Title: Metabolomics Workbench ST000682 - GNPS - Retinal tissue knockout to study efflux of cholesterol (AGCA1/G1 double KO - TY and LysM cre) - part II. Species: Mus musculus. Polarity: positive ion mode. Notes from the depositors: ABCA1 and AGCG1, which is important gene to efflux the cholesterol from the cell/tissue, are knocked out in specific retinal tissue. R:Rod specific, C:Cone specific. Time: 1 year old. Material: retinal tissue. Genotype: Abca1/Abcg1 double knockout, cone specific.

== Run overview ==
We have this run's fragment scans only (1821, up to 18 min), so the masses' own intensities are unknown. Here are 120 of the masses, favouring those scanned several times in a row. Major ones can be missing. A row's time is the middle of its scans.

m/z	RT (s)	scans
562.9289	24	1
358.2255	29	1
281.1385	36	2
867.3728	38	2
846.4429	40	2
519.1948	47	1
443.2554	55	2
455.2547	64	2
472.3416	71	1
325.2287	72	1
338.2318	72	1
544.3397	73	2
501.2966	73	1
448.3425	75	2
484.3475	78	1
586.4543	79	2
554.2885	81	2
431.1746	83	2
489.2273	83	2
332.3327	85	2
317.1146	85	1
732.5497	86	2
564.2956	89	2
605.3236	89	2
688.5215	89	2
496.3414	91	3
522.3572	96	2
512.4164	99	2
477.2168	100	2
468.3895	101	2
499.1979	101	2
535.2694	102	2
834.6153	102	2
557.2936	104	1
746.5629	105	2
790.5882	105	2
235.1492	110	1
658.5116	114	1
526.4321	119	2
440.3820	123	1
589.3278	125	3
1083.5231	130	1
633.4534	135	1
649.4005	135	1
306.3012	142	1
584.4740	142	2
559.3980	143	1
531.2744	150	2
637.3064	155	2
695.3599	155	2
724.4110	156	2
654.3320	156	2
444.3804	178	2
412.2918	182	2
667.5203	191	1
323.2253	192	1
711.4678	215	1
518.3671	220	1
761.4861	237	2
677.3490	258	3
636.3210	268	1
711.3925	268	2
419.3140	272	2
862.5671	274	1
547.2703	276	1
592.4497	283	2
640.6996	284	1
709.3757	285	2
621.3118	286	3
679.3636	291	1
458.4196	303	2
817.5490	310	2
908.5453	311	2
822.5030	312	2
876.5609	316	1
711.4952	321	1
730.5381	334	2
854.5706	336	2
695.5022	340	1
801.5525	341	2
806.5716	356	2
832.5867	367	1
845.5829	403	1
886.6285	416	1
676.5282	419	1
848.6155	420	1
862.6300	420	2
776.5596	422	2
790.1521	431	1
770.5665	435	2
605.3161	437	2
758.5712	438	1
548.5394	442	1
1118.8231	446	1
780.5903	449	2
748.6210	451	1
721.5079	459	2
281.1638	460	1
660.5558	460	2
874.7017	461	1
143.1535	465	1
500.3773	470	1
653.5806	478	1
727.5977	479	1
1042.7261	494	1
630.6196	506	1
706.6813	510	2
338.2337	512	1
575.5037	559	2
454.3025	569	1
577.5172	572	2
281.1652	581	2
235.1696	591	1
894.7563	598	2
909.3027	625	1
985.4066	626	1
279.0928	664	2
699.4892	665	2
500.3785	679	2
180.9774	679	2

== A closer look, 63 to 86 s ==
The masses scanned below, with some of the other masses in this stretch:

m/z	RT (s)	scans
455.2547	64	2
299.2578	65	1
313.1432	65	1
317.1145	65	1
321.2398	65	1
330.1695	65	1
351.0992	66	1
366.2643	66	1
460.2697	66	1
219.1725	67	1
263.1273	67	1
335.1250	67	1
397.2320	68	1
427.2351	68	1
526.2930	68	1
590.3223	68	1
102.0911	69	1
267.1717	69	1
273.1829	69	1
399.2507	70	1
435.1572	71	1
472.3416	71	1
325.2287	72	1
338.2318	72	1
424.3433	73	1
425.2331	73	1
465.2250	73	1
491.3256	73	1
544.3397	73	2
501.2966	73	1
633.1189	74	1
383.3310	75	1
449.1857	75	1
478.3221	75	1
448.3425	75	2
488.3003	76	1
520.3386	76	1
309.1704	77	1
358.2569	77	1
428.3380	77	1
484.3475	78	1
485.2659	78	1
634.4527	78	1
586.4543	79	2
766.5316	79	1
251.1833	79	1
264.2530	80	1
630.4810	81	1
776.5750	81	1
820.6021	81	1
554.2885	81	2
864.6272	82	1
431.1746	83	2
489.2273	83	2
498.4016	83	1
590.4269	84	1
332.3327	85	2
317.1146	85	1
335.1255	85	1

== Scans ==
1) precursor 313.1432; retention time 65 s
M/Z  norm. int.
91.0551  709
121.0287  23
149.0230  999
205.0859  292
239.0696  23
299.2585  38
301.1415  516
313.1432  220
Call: Likely Benzyl butyl phthalate, CCCCOC(=O)c1ccccc1C(=O)OCc1ccccc1 or a close isomer (C19H20O4, [M+H]+).
Structure candidates for C19H20O4 [M+H]+, most likely first:
21% Benzyl butyl phthalate, CCCCOC(=O)c1ccccc1C(=O)OCc1ccccc1
79% something else
Peak assignments:
91.0551 = C7H7+
149.0230 = C8H5O3+
205.0859 = C12H13O3+
313.1432 = C19H21O4+ (precursor)

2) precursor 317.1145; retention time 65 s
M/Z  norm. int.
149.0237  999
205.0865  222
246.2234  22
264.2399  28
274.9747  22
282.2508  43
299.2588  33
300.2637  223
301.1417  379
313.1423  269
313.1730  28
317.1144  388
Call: [M+K]+ of C16H22O4; a weak lead is Dibutyl phthalate, CCCCOC(=O)c1ccccc1C(=O)OCCCC or something close to it. Likely class: Benzene and substituted derivatives.
Peak assignments:
149.0237 = C8H5O3+
205.0865 = C12H13O3+
317.1144 = C16H22KO4+ (precursor)

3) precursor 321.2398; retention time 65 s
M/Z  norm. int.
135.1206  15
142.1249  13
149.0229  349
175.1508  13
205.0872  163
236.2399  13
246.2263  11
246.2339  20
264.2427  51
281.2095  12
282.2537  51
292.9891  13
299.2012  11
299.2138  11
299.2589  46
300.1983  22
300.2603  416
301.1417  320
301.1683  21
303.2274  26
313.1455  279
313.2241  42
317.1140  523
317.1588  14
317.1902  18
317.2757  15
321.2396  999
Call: The ion is C18H34NaO3+. Another ion of the same compound would help confirm this. Some main peaks are unassigned, so the spectrum may be mixed.

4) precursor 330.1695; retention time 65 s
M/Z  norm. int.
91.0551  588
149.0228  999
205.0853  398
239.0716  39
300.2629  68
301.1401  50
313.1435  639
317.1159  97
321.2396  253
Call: Benzyl butyl phthalate, CCCCOC(=O)c1ccccc1C(=O)OCc1ccccc1 or a close isomer (C19H20O4, [M+NH4]+). Likely class: Benzene and substituted derivatives.
Peak assignments:
91.0551 = C7H7+
149.0228 = C8H5O3+
205.0853 = C12H13O3+
313.1435 = C19H21O4+ (NH3 lost)

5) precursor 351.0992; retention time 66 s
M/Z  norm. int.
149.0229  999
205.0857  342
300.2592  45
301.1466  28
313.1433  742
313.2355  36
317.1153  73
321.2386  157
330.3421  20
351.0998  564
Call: Elutes with scan 4, and together they fit one molecule, C19H20O4, as [M+NH4]+ there and [M+K]+ here. Likely Benzyl butyl phthalate, CCCCOC(=O)c1ccccc1C(=O)OCc1ccccc1 or a close isomer (C19H20O4, [M+K]+). Another ion of the same compound would help confirm this.
Peak assignments:
149.0229 = C8H5O3+
205.0857 = C12H13O3+
351.0998 = C19H20KO4+ (precursor)

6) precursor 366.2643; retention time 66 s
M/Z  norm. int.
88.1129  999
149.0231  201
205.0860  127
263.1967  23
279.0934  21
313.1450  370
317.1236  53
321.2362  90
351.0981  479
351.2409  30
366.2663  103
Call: Ion formula probably C21H36NO4+.
Peak assignments:
88.1129 = C5H14N+
149.0231 = C8H5O3+
366.2663 = C21H36NO4+ (precursor)

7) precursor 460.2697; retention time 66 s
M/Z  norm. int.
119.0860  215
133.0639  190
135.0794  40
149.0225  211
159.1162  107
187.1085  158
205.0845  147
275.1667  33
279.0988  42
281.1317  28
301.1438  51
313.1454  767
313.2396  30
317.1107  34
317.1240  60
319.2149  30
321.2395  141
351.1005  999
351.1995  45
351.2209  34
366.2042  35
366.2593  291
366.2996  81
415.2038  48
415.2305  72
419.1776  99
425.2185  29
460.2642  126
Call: Ion formula probably C26H38NO6+. A better scan would help confirm this.

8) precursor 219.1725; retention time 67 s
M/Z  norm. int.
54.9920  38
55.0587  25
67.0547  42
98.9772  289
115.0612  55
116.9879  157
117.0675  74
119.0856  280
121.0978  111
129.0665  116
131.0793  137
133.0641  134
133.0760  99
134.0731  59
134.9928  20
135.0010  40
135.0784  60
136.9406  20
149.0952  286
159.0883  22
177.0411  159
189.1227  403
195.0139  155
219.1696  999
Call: Fragments with one fitting formula: 119.0856 C9H11+, 67.0547 C5H7+.

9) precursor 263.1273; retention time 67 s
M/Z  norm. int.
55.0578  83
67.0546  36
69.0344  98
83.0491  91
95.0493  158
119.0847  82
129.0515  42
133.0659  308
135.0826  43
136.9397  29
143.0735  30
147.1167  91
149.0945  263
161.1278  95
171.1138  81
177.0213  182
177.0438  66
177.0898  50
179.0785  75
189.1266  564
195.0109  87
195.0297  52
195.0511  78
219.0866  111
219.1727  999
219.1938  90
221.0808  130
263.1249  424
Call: Ion formula probably C15H19O4+.

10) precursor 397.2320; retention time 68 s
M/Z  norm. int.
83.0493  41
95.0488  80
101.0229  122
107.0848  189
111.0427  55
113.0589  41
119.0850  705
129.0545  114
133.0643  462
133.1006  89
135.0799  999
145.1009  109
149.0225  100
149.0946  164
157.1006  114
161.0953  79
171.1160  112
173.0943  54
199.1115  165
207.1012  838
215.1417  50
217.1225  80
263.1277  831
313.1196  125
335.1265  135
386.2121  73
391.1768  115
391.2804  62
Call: Fragments with one fitting formula: 157.1006 C12H13+, 145.1009 C11H13+, 133.1006 C10H13+, 119.0850 C9H11+, 107.0848 C8H11+, 101.0229 C4H5O3+.

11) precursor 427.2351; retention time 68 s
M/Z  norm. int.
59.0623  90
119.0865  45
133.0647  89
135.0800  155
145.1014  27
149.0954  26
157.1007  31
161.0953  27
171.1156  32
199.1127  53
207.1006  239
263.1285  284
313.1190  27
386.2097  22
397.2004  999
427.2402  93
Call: Candidate ion formulas, none certain: C23H31N4O4+, score 0.12.

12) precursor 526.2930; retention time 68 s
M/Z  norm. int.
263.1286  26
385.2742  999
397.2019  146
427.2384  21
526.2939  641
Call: [M+H]+ of LPE 22:6, C27H44NO7P (rule-based lipid annotation).
Peak assignments:
385.2742 = C25H37O3+
526.2939 = C27H45NO7P+ (precursor)

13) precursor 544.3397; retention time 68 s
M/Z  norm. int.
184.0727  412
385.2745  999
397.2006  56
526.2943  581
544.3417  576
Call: Likely the lipid LPC 20:4 (C28H50NO7P, [M+H]+).
Peak assignments:
184.0727 = C5H15NO4P+
385.2745 = C25H37O3+
544.3417 = C28H51NO7P+ (precursor)

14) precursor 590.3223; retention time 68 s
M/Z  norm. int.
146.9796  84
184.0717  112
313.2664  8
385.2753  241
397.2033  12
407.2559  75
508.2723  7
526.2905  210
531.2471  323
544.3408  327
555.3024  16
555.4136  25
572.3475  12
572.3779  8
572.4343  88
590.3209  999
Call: Ion formula probably C30H50NNaO7P+.
Peak assignments:
385.2753 = C25H37O3+
531.2471 = C27H41NaO7P+ (C3H9N lost)
590.3209 = C30H50NNaO7P+ (precursor)

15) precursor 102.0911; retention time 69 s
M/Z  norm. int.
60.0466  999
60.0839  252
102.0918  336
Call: Ion formula probably C5H12NO+. Some main peaks are unassigned, so the spectrum may be mixed.

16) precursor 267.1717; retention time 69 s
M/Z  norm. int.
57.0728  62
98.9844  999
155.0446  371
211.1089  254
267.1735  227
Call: [M+H]+ of C12H27O4P: Tributyl phosphate, CCCCOP(=O)(OCCCC)OCCCC. Likely class: Organic phosphoric acids and derivatives.
Structure candidates for C12H27O4P [M+H]+, most likely first:
92% Tributyl phosphate, CCCCOP(=O)(OCCCC)OCCCC
8% something else
Peak assignments:
98.9844 = H4O4P+
211.1089 = C8H20O4P+ (C4H8 lost)
267.1735 = C12H28O4P+ (precursor)

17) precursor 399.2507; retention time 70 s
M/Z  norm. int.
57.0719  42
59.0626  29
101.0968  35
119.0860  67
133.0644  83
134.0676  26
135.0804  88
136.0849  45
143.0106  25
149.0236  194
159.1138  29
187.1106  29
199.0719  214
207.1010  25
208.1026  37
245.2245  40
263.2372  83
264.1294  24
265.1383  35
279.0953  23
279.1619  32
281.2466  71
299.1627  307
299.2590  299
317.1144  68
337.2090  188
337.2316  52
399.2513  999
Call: [M+H]+ of C18H39O7P; best candidate, uncertain: Tri(butoxyethyl)phosphate, CCCCOCCOP(=O)(OCCOCCCC)OCCOCCCC. Likely class: Organic phosphoric acids and derivatives.
Structure candidates for C18H39O7P [M+H]+, most likely first:
63% Tri(butoxyethyl)phosphate, CCCCOCCOP(=O)(OCCOCCCC)OCCOCCCC
6% tris[2-(2-methylpropoxy)ethyl] phosphate, CC(C)COCCOP(=O)(OCCOCC(C)C)OCCOCC(C)C
6% tris[1-(2-methylpropoxy)ethyl] phosphate, CC(C)COC(C)OP(=O)(OC(C)OCC(C)C)OC(C)OCC(C)C
25% something else
Peak assignments:
101.0968 = C6H13O+
119.0860 = C9H11+
133.0644 = C9H9O+
135.0804 = C9H11O+
143.0106 = C2H8O5P+
199.0719 = C6H16O5P+
207.1010 = C12H15O3+
299.1627 = C12H28O6P+
299.2590 = C18H35O3+
399.2513 = C18H40O7P+ (precursor)

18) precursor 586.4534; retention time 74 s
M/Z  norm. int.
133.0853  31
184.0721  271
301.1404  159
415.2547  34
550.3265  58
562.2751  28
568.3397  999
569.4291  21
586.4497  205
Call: C29H64NO10+; most likely C29H60O10 as [M+NH4]+. No structure assigned. Some main peaks are unassigned, so the spectrum may be mixed.

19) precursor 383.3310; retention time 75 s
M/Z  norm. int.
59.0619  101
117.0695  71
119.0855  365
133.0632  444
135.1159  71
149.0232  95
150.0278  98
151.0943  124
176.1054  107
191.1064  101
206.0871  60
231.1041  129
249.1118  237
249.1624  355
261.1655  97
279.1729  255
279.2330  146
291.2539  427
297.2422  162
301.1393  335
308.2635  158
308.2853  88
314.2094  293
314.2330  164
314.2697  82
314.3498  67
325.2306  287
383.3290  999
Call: Fragments with one fitting formula: 135.1159 C10H15+, 119.0855 C9H11+, 117.0695 C9H9+.

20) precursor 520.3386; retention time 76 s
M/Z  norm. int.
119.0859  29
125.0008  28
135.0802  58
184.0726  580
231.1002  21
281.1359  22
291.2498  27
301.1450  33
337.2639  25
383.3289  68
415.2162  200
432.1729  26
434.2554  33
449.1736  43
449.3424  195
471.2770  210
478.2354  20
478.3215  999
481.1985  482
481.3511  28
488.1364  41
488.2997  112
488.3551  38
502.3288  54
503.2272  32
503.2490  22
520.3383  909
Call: Ion formula probably C26H51NO7P+.

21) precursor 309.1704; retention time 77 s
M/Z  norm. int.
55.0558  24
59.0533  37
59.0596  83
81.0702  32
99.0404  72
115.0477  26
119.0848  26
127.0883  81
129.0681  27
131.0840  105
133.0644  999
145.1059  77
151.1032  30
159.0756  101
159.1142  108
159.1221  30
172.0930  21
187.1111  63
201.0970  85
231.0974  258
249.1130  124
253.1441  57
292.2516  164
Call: Fragments with one fitting formula: 59.0596 C2H7N2+.

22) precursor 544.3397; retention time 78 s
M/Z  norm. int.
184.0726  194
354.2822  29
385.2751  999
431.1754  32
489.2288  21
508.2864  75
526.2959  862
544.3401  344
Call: Likely the lipid LPC 20:4 (C28H50NO7P, [M+H]+).
Peak assignments:
184.0726 = C5H15NO4P+
385.2751 = C25H37O3+
544.3401 = C28H51NO7P+ (precursor)

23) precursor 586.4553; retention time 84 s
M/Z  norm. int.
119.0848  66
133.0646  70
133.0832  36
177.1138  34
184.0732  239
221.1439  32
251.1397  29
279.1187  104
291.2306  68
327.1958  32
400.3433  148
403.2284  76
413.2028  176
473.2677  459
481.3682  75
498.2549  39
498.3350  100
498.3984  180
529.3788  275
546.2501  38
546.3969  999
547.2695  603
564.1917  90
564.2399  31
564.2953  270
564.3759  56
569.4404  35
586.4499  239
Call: Ion formula probably C29H64NO10+. A better scan would help confirm this. Some main peaks are unassigned, so the spectrum may be mixed.

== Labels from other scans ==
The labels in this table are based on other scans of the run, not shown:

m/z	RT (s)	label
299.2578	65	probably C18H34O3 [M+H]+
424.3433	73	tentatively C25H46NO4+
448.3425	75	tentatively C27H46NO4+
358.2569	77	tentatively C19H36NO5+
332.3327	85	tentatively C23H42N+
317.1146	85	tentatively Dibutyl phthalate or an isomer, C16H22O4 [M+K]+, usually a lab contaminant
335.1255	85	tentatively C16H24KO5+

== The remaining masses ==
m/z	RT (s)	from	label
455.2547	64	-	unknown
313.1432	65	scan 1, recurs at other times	likely Benzyl butyl phthalate or an isomer, C19H20O4 [M+H]+, usually a lab contaminant (perhaps background, or a peak's tail)
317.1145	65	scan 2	tentatively Dibutyl phthalate or an isomer, C16H22O4 [M+K]+, usually a lab contaminant
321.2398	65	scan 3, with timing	probably [M+Na]+ of the molecule that gives 299.2578 (C18H34O3)
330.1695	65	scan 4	Benzyl butyl phthalate or an isomer, C19H20O4 [M+NH4]+, usually a lab contaminant
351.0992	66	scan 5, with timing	probably [M+K]+ of the molecule that gives 330.1695 (Benzyl butyl phthalate or an isomer), usually a lab contaminant
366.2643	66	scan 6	tentatively C21H36NO4+
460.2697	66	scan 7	tentatively C26H38NO6+
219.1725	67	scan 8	unknown
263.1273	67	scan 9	tentatively C15H19O4+
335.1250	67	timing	probably [M+Na]+ of the molecule that gives 330.1695 (Benzyl butyl phthalate or an isomer), usually a lab contaminant
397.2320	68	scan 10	unknown
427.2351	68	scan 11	unknown
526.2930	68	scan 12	LPE 22:6, C27H44NO7P [M+H]+
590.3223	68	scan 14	tentatively C30H50NNaO7P+
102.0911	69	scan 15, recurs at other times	tentatively C5H12NO+ (the spectrum may be mixed) (perhaps background, or a peak's tail)
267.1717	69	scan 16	Tributyl phosphate, C12H27O4P [M+H]+, usually a lab contaminant
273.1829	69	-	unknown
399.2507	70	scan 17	tentatively Tri(butoxyethyl)phosphate, C18H39O7P [M+H]+, usually a lab contaminant
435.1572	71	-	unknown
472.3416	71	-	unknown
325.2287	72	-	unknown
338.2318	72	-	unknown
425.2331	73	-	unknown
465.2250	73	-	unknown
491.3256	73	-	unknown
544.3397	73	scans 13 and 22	likely LPC 20:4, C28H50NO7P [M+H]+
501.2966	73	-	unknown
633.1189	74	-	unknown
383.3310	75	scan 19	unknown
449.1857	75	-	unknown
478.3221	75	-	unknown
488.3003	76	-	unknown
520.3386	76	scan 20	tentatively C26H51NO7P+
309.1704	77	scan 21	unknown
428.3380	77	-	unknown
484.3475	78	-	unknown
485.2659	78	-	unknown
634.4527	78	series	probably an ethoxylated polymer, in a series 44.026 Da apart in neutral mass
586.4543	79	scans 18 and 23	probably C29H60O10 [M+NH4]+ (the spectrum may be mixed), in a PEG-type series, so probably a contaminant
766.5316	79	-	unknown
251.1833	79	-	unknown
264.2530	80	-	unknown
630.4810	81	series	probably an ethoxylated polymer, in a series 44.026 Da apart in neutral mass
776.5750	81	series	probably an ethoxylated polymer, in a series 44.026 Da apart in neutral mass
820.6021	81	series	probably an ethoxylated polymer, in a series 44.026 Da apart in neutral mass
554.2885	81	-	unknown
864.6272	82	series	probably an ethoxylated polymer, in a series 44.026 Da apart in neutral mass
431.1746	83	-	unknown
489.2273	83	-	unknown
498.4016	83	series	probably an ethoxylated polymer, in a series 44.026 Da apart in neutral mass
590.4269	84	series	probably an ethoxylated polymer, in a series 44.026 Da apart in neutral mass

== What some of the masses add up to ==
- At 65 s, 2 masses probably come from one molecule, C18H34O3: 299.2578 [M+H]+ and 321.2398 [M+Na]+.
- At 65 s, 3 masses probably come from one molecule, Benzyl butyl phthalate or an isomer (C19H20O4), usually a lab contaminant: 330.1695 [M+NH4]+, 335.1250 [M+Na]+ and 351.0992 [M+K]+.